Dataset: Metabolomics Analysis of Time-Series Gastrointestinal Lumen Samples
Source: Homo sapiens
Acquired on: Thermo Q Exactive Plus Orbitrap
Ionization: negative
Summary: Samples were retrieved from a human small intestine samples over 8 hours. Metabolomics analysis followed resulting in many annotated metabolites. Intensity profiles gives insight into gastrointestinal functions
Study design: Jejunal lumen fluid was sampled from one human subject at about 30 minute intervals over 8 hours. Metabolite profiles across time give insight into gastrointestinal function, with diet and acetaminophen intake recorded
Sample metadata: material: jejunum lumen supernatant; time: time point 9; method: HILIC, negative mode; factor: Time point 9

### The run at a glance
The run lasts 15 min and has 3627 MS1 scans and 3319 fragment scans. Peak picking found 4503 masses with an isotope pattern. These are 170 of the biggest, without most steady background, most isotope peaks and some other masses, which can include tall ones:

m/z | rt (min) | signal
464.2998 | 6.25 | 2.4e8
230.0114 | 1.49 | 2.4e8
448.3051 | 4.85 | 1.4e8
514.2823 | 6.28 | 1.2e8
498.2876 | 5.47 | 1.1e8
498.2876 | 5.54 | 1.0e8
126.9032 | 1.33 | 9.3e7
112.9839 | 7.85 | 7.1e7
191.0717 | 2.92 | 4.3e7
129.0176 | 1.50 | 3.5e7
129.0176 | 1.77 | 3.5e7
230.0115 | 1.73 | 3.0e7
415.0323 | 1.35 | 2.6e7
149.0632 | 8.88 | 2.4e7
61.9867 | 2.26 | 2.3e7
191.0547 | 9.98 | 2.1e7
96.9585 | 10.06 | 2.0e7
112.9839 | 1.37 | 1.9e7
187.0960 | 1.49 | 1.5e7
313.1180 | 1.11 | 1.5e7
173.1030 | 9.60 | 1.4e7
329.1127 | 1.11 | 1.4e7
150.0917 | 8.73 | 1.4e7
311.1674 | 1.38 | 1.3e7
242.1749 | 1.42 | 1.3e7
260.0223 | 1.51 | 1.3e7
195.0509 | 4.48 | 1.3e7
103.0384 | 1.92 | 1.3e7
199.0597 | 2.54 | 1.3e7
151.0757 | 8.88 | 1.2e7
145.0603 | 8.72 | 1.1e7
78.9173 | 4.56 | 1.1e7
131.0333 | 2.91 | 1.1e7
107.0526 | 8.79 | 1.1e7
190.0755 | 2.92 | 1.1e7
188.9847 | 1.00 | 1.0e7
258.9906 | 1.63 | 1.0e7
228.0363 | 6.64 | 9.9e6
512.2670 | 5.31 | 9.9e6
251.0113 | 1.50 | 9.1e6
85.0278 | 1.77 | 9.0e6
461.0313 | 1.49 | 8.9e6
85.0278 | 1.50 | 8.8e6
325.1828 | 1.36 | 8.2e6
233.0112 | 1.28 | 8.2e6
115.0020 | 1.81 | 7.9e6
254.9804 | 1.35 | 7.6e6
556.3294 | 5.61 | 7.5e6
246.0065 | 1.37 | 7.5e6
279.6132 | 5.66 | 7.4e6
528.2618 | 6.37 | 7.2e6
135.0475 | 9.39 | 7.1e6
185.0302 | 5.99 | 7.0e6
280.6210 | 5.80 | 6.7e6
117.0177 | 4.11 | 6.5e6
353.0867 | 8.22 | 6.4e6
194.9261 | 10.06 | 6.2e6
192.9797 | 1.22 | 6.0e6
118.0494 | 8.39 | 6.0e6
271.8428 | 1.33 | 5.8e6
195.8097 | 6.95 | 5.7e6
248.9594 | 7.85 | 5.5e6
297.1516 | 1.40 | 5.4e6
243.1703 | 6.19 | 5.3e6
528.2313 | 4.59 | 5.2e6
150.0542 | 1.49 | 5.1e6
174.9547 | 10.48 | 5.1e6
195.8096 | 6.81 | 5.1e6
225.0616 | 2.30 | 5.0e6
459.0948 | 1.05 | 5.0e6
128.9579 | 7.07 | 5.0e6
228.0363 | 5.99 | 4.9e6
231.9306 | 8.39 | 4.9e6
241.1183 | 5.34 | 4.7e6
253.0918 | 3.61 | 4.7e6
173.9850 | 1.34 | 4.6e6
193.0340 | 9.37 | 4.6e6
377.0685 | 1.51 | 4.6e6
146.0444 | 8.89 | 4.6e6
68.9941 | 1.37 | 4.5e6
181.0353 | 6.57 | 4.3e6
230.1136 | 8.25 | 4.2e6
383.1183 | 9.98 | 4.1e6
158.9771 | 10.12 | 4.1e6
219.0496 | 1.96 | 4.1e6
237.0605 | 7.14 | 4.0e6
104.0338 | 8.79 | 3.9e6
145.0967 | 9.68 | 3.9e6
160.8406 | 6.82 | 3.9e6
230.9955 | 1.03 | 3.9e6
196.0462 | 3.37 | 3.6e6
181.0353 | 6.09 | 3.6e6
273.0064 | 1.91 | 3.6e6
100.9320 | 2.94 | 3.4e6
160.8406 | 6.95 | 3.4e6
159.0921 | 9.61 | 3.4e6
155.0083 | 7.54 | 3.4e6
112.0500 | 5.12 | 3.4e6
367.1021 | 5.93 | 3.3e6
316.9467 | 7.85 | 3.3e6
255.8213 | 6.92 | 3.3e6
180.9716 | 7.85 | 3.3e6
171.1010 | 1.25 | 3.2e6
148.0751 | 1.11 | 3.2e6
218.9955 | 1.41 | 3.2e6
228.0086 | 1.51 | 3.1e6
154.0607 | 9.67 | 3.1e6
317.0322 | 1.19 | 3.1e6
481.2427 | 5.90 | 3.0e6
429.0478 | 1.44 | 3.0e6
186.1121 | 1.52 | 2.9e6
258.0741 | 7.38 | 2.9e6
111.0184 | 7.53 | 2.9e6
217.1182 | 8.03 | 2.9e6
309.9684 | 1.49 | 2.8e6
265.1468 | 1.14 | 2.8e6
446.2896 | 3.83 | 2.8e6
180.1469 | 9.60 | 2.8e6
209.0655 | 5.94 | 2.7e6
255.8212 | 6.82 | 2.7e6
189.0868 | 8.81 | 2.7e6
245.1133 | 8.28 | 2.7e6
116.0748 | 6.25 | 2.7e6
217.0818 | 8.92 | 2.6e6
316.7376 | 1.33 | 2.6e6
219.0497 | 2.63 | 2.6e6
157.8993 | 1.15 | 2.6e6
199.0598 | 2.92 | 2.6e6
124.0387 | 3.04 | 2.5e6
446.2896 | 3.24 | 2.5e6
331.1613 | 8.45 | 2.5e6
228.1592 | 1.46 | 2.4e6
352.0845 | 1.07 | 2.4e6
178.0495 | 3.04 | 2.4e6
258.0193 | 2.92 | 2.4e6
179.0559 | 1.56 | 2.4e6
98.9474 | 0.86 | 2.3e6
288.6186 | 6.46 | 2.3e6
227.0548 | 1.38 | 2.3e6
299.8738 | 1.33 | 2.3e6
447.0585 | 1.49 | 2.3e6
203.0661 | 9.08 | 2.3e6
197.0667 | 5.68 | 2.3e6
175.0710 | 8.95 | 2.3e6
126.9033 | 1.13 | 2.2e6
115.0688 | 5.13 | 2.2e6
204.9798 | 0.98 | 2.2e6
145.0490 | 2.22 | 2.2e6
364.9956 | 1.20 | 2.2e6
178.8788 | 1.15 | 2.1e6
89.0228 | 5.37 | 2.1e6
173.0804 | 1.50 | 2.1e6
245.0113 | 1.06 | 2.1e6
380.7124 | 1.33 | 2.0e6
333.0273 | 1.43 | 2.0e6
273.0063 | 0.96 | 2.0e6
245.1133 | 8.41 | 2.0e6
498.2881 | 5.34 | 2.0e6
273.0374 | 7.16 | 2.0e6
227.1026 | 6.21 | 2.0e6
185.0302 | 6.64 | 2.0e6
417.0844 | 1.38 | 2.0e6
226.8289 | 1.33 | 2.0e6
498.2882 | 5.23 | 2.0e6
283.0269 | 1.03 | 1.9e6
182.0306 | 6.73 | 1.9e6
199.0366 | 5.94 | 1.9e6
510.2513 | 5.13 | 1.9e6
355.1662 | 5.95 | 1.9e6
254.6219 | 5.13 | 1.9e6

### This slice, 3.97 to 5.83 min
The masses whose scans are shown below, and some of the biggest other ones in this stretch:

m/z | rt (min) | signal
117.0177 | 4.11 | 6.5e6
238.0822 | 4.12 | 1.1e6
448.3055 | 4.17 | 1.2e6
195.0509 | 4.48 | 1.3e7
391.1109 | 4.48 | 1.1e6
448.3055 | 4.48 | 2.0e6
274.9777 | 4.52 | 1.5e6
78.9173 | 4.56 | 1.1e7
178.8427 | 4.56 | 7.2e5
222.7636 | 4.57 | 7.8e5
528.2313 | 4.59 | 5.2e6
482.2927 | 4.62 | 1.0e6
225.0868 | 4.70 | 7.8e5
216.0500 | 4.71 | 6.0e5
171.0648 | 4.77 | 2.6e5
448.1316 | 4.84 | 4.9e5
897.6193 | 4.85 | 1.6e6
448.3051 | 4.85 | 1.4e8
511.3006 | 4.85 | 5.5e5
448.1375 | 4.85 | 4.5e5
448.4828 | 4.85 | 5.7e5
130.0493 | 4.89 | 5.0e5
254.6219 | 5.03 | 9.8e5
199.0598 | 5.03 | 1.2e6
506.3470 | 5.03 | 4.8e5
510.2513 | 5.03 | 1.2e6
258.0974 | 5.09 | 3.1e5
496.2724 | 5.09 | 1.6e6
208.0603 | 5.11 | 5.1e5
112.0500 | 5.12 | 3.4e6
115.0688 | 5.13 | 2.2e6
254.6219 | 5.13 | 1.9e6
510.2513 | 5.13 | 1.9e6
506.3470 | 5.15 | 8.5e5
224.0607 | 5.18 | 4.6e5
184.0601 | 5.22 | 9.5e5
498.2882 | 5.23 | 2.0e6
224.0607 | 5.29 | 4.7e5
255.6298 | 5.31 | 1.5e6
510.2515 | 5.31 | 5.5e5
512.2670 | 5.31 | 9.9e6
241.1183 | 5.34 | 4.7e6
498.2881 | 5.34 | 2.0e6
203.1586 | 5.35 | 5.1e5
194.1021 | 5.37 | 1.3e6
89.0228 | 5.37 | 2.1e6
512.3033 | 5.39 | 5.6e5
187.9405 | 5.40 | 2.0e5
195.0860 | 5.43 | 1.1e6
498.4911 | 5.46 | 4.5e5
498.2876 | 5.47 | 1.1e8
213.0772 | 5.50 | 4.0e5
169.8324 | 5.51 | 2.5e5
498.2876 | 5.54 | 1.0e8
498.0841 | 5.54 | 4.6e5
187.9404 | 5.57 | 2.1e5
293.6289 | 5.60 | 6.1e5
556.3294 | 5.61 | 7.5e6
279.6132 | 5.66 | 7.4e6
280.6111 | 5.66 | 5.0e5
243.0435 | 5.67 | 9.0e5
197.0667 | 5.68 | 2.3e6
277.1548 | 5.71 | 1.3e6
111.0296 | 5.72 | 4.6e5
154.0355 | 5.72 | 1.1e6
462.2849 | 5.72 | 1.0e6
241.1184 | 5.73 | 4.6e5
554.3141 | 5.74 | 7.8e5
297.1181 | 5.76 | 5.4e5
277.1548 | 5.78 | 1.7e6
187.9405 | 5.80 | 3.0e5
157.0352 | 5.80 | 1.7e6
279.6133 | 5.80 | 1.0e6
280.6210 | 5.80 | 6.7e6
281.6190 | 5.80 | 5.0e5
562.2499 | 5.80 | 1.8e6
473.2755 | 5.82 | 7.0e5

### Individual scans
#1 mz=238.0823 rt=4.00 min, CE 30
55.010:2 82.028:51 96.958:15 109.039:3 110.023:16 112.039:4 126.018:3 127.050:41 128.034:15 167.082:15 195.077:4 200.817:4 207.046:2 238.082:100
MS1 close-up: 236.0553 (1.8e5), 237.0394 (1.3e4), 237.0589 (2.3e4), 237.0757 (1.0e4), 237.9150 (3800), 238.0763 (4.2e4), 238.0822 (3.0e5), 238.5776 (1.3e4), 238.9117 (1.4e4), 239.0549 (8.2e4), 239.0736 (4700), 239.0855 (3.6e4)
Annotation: Ion formula C10H12N3O4-; adduct and structure open. Estimated probability 1.00. Likely class: Carboxylic acids and derivatives.
Fragment ions: 82.028 C4H4NO- | 109.039 C5H5N2O- | 110.023 C5H4NO2- | 112.039 C5H6NO2- | 126.018 C5H4NO3- | 127.050 C5H7N2O2- | 128.034 C5H6NO3- | 167.082 C8H11N2O2- | 195.077 C9H11N2O3- | 238.082 precursor

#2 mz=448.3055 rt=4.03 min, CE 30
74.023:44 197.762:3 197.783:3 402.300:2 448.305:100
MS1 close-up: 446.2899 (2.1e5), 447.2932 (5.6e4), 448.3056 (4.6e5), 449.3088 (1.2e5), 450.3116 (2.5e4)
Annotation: Ion formula C26H42NO5-; adduct and structure open. Estimated probability 1.00. Likely class: Steroids and steroid derivatives.
Fragment ions: 74.023 C2H4NO2- | 448.305 precursor

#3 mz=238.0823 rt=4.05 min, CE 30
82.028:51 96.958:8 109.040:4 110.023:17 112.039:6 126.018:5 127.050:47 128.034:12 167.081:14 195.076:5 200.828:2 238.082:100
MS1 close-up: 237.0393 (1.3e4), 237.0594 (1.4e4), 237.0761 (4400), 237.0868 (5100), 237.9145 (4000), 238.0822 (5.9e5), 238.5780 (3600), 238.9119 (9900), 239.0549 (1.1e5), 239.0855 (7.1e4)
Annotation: Ion formula C10H12N3O4-; adduct and structure open. Estimated probability 1.00. Likely class: Carboxylic acids and derivatives.
Fragment ions: 82.028 C4H4NO- | 109.040 C5H5N2O- | 110.023 C5H4NO2- | 112.039 C5H6NO2- | 126.018 C5H4NO3- | 127.050 C5H7N2O2- | 128.034 C5H6NO3- | 167.081 C8H11N2O2- | 195.076 C9H11N2O3- | 238.082 precursor

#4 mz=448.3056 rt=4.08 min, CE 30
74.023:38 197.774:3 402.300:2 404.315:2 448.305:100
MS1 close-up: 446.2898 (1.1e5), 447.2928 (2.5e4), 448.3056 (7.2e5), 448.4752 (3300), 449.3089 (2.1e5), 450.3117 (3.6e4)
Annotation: Ion formula C26H42NO5-; adduct and structure open. Estimated probability 1.00.
Fragment ions: 74.023 C2H4NO2- | 402.300 C25H40NO3- | 404.315 C25H42NO3- | 448.305 precursor

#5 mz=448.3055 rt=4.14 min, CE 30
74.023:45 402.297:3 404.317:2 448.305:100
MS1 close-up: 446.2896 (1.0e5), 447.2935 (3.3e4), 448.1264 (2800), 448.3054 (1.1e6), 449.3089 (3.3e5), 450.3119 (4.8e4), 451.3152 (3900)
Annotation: Ion formula C26H42NO5-; adduct and structure open. Estimated probability 1.00. Likely class: Steroids and steroid derivatives.
Fragment ions: 74.023 C2H4NO2- | 402.297 C25H40NO3- | 448.305 precursor

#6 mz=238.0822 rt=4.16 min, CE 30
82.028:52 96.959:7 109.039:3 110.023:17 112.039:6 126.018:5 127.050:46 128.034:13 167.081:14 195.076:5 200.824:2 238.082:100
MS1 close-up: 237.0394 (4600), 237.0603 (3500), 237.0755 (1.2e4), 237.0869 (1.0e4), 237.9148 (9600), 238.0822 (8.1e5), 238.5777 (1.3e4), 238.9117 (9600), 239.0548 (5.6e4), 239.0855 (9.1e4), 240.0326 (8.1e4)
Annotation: Ion formula C10H12N3O4-; adduct and structure open. Estimated probability 1.00. Likely class: Carboxylic acids and derivatives.
Fragment ions: 82.028 C4H4NO- | 109.039 C5H5N2O- | 110.023 C5H4NO2- | 112.039 C5H6NO2- | 126.018 C5H4NO3- | 127.050 C5H7N2O2- | 128.034 C5H6NO3- | 167.081 C8H11N2O2- | 195.076 C9H11N2O3- | 238.082 precursor

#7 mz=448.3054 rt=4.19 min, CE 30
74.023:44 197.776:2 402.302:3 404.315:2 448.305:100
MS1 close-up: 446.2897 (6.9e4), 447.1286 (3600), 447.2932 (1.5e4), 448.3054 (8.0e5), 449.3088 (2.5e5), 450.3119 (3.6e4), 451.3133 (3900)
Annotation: Ion formula C26H42NO5-; adduct and structure open. Estimated probability 1.00. Likely class: Steroids and steroid derivatives.
Fragment ions: 74.023 C2H4NO2- | 448.305 precursor

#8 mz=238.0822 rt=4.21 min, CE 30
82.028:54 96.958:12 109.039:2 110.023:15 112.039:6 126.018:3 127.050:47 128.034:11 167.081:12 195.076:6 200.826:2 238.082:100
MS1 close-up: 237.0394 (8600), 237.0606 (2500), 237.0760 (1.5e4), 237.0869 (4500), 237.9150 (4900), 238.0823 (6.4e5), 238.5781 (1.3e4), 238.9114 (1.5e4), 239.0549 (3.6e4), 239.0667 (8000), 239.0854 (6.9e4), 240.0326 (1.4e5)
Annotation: Ion formula C10H12N3O4-; adduct and structure open. Estimated probability 1.00. Likely class: Carboxylic acids and derivatives.
Fragment ions: 82.028 C4H4NO- | 109.039 C5H5N2O- | 110.023 C5H4NO2- | 112.039 C5H6NO2- | 126.018 C5H4NO3- | 127.050 C5H7N2O2- | 128.034 C5H6NO3- | 167.081 C8H11N2O2- | 195.076 C9H11N2O3- | 238.082 precursor

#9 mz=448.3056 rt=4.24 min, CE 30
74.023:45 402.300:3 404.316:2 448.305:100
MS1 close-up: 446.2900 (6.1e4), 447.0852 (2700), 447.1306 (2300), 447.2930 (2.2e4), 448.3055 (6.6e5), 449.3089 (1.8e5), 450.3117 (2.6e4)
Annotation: Ion formula C26H42NO5-; adduct and structure open. Estimated probability 1.00. Likely class: Steroids and steroid derivatives.
Fragment ions: 74.023 C2H4NO2- | 404.316 C25H42NO3- | 448.305 precursor

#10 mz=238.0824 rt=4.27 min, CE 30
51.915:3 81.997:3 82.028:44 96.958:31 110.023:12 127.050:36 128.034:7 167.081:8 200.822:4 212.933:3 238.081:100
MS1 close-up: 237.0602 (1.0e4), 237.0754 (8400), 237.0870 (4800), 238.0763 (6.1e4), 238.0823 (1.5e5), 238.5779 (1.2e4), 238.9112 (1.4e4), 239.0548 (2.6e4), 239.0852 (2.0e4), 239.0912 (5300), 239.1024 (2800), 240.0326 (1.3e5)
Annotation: Ion formula C10H12N3O4-; adduct and structure open. Estimated probability 1.00. Likely class: Carboxylic acids and derivatives.
Fragment ions: 82.028 C4H4NO- | 110.023 C5H4NO2- | 127.050 C5H7N2O2- | 128.034 C5H6NO3- | 167.081 C8H11N2O2- | 238.081 precursor

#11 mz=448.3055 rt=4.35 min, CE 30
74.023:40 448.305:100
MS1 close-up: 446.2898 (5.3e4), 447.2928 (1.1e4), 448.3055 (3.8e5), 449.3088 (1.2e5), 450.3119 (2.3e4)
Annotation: Ion formula C26H42NO5-; adduct and structure open. Estimated probability 1.00. Likely class: Steroids and steroid derivatives.
Fragment ions: 74.023 C2H4NO2- | 448.305 precursor

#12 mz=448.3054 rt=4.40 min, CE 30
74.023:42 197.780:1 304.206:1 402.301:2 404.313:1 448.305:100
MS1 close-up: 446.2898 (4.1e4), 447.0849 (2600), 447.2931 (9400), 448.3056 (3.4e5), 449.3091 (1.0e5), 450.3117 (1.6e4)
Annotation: Ion formula C26H42NO5-; adduct and structure open. Estimated probability 1.00. Likely class: Steroids and steroid derivatives.
Fragment ions: 74.023 C2H4NO2- | 448.305 precursor

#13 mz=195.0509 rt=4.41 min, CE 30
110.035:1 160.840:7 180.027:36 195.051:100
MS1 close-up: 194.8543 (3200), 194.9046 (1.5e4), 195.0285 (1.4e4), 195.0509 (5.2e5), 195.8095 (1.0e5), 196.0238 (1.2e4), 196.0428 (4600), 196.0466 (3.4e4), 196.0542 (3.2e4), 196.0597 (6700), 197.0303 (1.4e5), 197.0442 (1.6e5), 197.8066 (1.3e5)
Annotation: Ion formula C7H7N4O3-; adduct and structure open. Estimated probability 1.00. Likely class: Imidazopyrimidines.
Fragment ions: 180.027 C6H4N4O3-• | 195.051 precursor

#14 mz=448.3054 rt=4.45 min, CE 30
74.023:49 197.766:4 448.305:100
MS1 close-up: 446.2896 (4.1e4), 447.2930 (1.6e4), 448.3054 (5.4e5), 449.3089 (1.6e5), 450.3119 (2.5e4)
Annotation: Ion formula C26H42NO5-; adduct and structure open. Estimated probability 1.00. Likely class: Steroids and steroid derivatives.
Fragment ions: 74.023 C2H4NO2- | 448.305 precursor

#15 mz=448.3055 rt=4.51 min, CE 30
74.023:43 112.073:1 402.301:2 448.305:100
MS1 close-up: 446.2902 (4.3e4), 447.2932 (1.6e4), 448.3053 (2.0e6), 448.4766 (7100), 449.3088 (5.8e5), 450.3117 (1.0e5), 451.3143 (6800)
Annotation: Ion formula C26H42NO5-; adduct and structure open. Estimated probability 1.00. Likely class: Steroids and steroid derivatives.
Fragment ions: 74.023 C2H4NO2- | 448.305 precursor

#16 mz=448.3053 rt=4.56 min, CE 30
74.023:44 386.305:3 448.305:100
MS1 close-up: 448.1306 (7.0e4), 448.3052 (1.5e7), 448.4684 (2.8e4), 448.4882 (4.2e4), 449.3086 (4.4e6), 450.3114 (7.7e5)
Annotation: Ion formula C26H42NO5-; adduct and structure open. Estimated probability 1.00. Likely class: Steroids and steroid derivatives.
Fragment ions: 74.023 C2H4NO2- | 386.305 C25H40NO2- | 448.305 precursor

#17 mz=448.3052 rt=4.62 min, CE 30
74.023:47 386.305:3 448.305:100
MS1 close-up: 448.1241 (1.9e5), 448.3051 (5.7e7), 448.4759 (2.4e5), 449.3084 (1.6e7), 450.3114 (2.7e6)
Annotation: Ion formula C26H42NO5-; adduct and structure open. Estimated probability 1.00.
Fragment ions: 74.023 C2H4NO2- | 386.305 C25H40NO2- | 448.305 precursor

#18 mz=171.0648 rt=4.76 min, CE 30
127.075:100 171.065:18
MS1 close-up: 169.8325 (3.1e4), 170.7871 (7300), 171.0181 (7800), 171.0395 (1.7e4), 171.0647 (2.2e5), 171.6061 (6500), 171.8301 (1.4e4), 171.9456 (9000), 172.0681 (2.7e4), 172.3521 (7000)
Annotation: Likely formula C8H12O4 ([M-H]-, ion C8H11O4-). Estimated probability 0.78.
Structure candidates for C8H12O4 [M-H]-, most likely first: 1,4-Cyclohexanedicarboxylic acid, O=C(O)C1CCC(C(=O)O)CC1: 0.30 | something else: 0.70
Fragment ions: 127.075 C7H11O2- | 171.065 precursor

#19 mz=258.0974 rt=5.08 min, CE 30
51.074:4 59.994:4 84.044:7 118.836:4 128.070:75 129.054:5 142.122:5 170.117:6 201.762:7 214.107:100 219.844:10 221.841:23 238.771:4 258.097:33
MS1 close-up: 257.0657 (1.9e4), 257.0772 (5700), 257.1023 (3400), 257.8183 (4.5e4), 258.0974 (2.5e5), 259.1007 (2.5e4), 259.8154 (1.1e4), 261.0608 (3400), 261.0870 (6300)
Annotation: Best ion formula, uncertain: C11H16NO6-. Estimated probability 0.52.
Structure candidates for C11H17NO6 [M-H]-, most likely first: 2-(oxane-2-carbonylamino)pentanedioic acid, O=C(O)CCC(NC(=O)C1CCCCO1)C(=O)O: 0.05 | O=C(O)CCC(C(=O)O)N1CCCCC1C(=O)O (in silico): 0.04 | 2-[(2-methyloxolane-2-carbonyl)amino]pentanedioic acid, CC1(C(=O)NC(CCC(=O)O)C(=O)O)CCCO1: 0.04 | something else: 0.87
Fragment ions: 84.044 C4H6NO- | 128.070 C6H10NO2- | 129.054 C6H9O3- | 142.122 C8H16NO- | 170.117 C9H16NO2- | 214.107 C10H16NO4- | 258.097 precursor

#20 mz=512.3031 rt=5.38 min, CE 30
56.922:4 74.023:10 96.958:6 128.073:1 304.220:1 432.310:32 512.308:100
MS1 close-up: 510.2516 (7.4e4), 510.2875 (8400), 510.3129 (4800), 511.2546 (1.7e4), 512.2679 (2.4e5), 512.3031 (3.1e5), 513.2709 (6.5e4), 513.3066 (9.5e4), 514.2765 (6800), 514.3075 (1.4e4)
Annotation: Ranked ion formulas (unconfirmed): C27H46NO6S- 0.57. Top candidate: [M-H]- of C27H47NO6S. If C27H46NO6S-: assigned product ions: 96.958 HO4S-, 74.023 C2H4NO2-.

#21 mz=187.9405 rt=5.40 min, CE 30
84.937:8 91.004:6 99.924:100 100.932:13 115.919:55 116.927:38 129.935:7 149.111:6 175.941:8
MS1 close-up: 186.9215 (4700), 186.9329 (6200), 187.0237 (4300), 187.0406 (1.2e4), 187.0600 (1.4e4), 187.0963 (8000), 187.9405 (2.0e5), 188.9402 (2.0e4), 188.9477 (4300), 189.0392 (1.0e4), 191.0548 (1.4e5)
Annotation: Likely inorganic or metal-containing ion. Estimated probability 0.80.

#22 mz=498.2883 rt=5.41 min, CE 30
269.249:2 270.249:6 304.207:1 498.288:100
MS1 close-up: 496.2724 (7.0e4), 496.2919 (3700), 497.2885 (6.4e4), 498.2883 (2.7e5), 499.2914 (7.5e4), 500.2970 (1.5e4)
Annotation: Best ion formula, uncertain: C26H44NO6S-. A better scan would help confirm this.

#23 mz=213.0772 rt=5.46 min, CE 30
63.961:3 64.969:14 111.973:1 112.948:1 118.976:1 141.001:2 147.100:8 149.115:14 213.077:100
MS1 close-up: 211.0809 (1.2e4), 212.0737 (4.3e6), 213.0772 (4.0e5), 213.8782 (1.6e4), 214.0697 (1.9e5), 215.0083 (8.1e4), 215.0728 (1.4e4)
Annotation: Best ion formula, uncertain: C7H15O7-. The selected precursor is its M+2 isotope peak.

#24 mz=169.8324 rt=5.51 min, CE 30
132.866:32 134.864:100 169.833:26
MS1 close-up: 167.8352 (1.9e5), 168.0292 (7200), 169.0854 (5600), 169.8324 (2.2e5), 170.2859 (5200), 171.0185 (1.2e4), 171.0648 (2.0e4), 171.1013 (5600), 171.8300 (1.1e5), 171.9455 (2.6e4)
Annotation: Likely inorganic or metal-containing ion. Estimated probability 0.65.

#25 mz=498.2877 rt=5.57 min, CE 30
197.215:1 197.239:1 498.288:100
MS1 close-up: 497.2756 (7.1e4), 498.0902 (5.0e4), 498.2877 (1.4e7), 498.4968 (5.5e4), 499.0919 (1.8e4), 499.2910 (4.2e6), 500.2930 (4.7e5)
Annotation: Best ion formula, uncertain: C26H44NO6S-. A better scan would help confirm this.

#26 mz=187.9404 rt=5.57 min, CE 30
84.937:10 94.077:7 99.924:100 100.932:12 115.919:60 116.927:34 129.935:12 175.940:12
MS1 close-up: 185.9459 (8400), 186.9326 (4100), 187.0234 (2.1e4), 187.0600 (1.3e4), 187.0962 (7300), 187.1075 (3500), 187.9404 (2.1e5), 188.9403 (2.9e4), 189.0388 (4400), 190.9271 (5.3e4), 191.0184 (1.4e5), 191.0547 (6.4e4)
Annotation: Likely inorganic or metal-containing ion. Estimated probability 0.80.

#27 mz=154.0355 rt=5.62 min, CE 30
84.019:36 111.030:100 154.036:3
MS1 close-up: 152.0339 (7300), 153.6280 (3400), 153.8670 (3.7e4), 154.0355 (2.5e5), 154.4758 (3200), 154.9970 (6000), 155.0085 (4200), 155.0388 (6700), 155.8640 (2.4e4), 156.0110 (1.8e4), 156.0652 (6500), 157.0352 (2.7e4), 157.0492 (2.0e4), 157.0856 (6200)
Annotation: Likely formula C4H5N5O2 ([M-H]-, ion C4H4N5O2-). A better scan would help confirm this. Estimated probability 0.79.
Structure candidates for C4H5N5O2 [M-H]-, most likely first: 2,4-diamino-5-nitroso-1H-pyrimidin-6-one, Nc1nc(N)c(N=O)c(=O)[nH]1: 0.12 | something else: 0.88

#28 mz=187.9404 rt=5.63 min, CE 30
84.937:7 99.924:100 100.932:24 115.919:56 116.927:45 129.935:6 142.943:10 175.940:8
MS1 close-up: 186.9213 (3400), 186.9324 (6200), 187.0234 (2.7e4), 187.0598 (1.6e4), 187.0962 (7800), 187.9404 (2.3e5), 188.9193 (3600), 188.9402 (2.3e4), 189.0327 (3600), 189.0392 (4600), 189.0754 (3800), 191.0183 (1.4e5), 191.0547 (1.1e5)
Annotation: Likely inorganic or metal-containing ion. Estimated probability 0.80.

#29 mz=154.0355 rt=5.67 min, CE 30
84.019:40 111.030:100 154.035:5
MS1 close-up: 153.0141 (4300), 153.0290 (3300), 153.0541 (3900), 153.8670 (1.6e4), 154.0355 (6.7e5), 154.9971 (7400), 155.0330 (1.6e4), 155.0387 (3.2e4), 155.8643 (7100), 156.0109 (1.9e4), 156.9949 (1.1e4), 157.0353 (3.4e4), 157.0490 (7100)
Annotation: Likely formula C4H5N5O2 ([M-H]-, ion C4H4N5O2-). Estimated probability 0.87.
Structure candidates for C4H5N5O2 [M-H]-, most likely first: 2,4-diamino-5-nitroso-1H-pyrimidin-6-one, Nc1nc(N)c(N=O)c(=O)[nH]1: 0.17 | something else: 0.83

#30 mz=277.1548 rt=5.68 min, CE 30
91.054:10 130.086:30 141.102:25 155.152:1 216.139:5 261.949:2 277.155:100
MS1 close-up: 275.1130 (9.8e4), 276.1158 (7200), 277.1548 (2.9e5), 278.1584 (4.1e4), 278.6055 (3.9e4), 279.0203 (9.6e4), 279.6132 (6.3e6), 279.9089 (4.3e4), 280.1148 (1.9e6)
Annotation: [M-H]- of C15H22N2O3; a weak lead is H-Phe-Leu-OH, CC(C)CC(NC(=O)C(N)Cc1ccccc1)C(=O)O or something close to it. Estimated probability 0.68. Likely class: Carboxylic acids and derivatives.
Structure candidates for C15H22N2O3 [M-H]-, most likely first: H-Phe-Leu-OH, CC(C)CC(NC(=O)C(N)Cc1ccccc1)C(=O)O: 0.18 | Phenylalanylisoleucine, CCC(C)C(NC(=O)C(N)Cc1ccccc1)C(=O)O: 0.12 | something else: 0.70
Fragment ions: 91.054 C7H7- | 130.086 C6H12NO2- | 141.102 C7H13N2O- | 277.155 precursor

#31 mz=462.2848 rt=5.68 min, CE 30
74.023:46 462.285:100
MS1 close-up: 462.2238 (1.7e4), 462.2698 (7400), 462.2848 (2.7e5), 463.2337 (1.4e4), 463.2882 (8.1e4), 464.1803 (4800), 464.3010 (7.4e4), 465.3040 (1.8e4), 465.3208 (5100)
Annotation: Best ion formula, uncertain: C26H40NO6-. Estimated probability 0.64.
Structure candidates for C26H41NO6 [M-H]-, most likely first: 7-oxo-glycodeoxycholate, CC(CCC(=O)NCC(=O)O)C1CCC2C3C(=O)CC4CC(O)CCC4(C)C3CC(O)C12C: 0.35 | something else: 0.65
Fragment ions: 74.023 C2H4NO2- | 462.285 precursor

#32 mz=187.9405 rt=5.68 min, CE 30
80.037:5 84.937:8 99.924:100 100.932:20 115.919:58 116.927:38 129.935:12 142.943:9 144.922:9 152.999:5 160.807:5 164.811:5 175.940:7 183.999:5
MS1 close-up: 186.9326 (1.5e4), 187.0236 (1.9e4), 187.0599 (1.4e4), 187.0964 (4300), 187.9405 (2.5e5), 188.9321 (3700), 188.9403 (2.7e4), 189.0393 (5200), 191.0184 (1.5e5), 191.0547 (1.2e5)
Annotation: Likely inorganic or metal-containing ion. Estimated probability 0.80.

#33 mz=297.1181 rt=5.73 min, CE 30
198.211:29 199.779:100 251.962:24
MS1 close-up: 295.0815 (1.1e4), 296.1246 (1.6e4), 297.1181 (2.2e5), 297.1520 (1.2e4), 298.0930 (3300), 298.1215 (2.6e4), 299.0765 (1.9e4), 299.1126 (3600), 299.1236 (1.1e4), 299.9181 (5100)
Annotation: Best ion formula, uncertain: C11H21O9-. A better scan would help confirm this.

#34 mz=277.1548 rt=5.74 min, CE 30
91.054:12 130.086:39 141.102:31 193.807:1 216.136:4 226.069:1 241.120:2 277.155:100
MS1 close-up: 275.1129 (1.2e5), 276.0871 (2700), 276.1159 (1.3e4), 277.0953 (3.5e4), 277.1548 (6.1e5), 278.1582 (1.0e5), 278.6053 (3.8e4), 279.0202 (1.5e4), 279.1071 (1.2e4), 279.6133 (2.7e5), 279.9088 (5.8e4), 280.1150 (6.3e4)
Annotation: [M-H]- of C15H22N2O3; a weak lead is H-Phe-Leu-OH, CC(C)CC(NC(=O)C(N)Cc1ccccc1)C(=O)O or something close to it. Estimated probability 0.68.
Structure candidates for C15H22N2O3 [M-H]-, most likely first: H-Phe-Leu-OH, CC(C)CC(NC(=O)C(N)Cc1ccccc1)C(=O)O: 0.18 | Phenylalanylisoleucine, CCC(C)C(NC(=O)C(N)Cc1ccccc1)C(=O)O: 0.12 | something else: 0.70
Fragment ions: 91.054 C7H7- | 130.086 C6H12NO2- | 141.102 C7H13N2O- | 216.136 C14H18NO- | 277.155 precursor

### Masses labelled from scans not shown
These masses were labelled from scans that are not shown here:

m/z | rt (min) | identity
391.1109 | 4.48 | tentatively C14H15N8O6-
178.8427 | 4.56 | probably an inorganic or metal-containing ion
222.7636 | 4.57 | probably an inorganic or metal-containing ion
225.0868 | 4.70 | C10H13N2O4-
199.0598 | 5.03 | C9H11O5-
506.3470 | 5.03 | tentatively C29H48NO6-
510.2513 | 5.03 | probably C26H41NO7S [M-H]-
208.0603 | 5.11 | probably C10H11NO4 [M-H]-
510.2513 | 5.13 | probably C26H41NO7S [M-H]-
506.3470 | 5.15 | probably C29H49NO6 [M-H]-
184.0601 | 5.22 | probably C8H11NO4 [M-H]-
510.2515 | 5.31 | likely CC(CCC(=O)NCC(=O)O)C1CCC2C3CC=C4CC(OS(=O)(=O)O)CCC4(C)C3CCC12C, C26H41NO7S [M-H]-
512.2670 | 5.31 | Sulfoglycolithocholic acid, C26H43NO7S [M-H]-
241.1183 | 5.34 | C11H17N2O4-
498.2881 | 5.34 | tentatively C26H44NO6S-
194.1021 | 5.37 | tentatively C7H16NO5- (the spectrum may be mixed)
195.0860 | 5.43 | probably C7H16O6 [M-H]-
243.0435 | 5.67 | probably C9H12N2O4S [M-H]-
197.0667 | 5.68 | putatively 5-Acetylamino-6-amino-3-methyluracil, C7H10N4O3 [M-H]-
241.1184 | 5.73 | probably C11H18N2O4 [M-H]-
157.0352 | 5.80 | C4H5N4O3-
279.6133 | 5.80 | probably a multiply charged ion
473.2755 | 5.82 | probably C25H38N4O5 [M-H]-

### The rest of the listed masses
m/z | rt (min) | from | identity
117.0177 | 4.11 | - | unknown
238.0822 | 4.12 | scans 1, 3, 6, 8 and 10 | C10H12N3O4-
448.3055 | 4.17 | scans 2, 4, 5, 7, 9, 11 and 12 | C26H42NO5-
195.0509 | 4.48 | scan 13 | C7H7N4O3-
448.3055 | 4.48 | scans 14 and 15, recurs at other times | C26H42NO5- (perhaps background, or a peak's tail)
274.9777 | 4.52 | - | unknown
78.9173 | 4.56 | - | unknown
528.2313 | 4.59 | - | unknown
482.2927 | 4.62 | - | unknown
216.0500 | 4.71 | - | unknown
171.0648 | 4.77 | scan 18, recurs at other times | probably C8H12O4 [M-H]- (perhaps background, or a peak's tail)
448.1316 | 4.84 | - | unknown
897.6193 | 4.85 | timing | probably [2M-H]- of the molecule that gives 448.3051 (C26H43NO5)
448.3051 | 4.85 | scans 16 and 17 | C26H42NO5-, which with 511.3006 and 897.6193 fits [M-H]- of C26H43NO5
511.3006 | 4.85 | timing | probably [M+NO3]- of the molecule that gives 448.3051 (C26H43NO5)
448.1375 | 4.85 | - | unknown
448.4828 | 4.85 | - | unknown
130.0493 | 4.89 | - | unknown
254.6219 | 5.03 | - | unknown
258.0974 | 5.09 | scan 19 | tentatively C11H16NO6-
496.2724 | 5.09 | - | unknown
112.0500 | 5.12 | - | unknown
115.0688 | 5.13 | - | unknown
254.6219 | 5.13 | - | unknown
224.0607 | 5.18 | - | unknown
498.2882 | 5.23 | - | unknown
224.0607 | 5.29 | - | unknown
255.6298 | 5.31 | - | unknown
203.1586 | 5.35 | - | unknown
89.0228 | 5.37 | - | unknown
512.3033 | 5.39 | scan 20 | unknown
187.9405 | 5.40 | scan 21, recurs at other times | probably an inorganic or metal-containing ion (perhaps background, or a peak's tail)
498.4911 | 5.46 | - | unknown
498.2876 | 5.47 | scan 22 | tentatively C26H44NO6S-
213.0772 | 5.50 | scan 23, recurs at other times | perhaps an isotope peak of C7H15O7- (perhaps background, or a peak's tail)
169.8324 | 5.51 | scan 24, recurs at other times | probably an inorganic or metal-containing ion (perhaps background, or a peak's tail)
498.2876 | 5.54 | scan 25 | tentatively C26H44NO6S-
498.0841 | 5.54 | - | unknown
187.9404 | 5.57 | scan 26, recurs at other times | probably an inorganic or metal-containing ion (perhaps background, or a peak's tail)
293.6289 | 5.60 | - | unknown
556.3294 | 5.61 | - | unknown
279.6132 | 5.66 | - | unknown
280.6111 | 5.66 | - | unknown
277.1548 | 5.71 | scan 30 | tentatively H-Phe-Leu-OH or an isomer, C15H22N2O3 [M-H]-
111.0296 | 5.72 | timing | probably an in-source fragment of the molecule that gives 154.0355 (C4H5N5O2)
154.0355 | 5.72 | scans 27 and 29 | probably C4H5N5O2 [M-H]-
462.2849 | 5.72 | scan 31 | tentatively C26H40NO6-
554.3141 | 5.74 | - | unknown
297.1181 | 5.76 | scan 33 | tentatively C11H21O9-
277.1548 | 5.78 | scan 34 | tentatively H-Phe-Leu-OH or an isomer, C15H22N2O3 [M-H]-
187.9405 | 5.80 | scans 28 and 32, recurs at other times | probably an inorganic or metal-containing ion (perhaps background, or a peak's tail)
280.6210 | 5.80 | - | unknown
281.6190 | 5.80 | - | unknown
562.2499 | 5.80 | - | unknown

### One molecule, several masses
- At 4.85 min, 3 masses probably come from one molecule, C26H43NO5: 448.3051 [M-H]-, 511.3006 [M+NO3]- and 897.6193 [2M-H]-.
- At 5.72 min, 2 masses probably come from one molecule, C4H5N5O2: 154.0355 [M-H]- and 111.0296 fragment.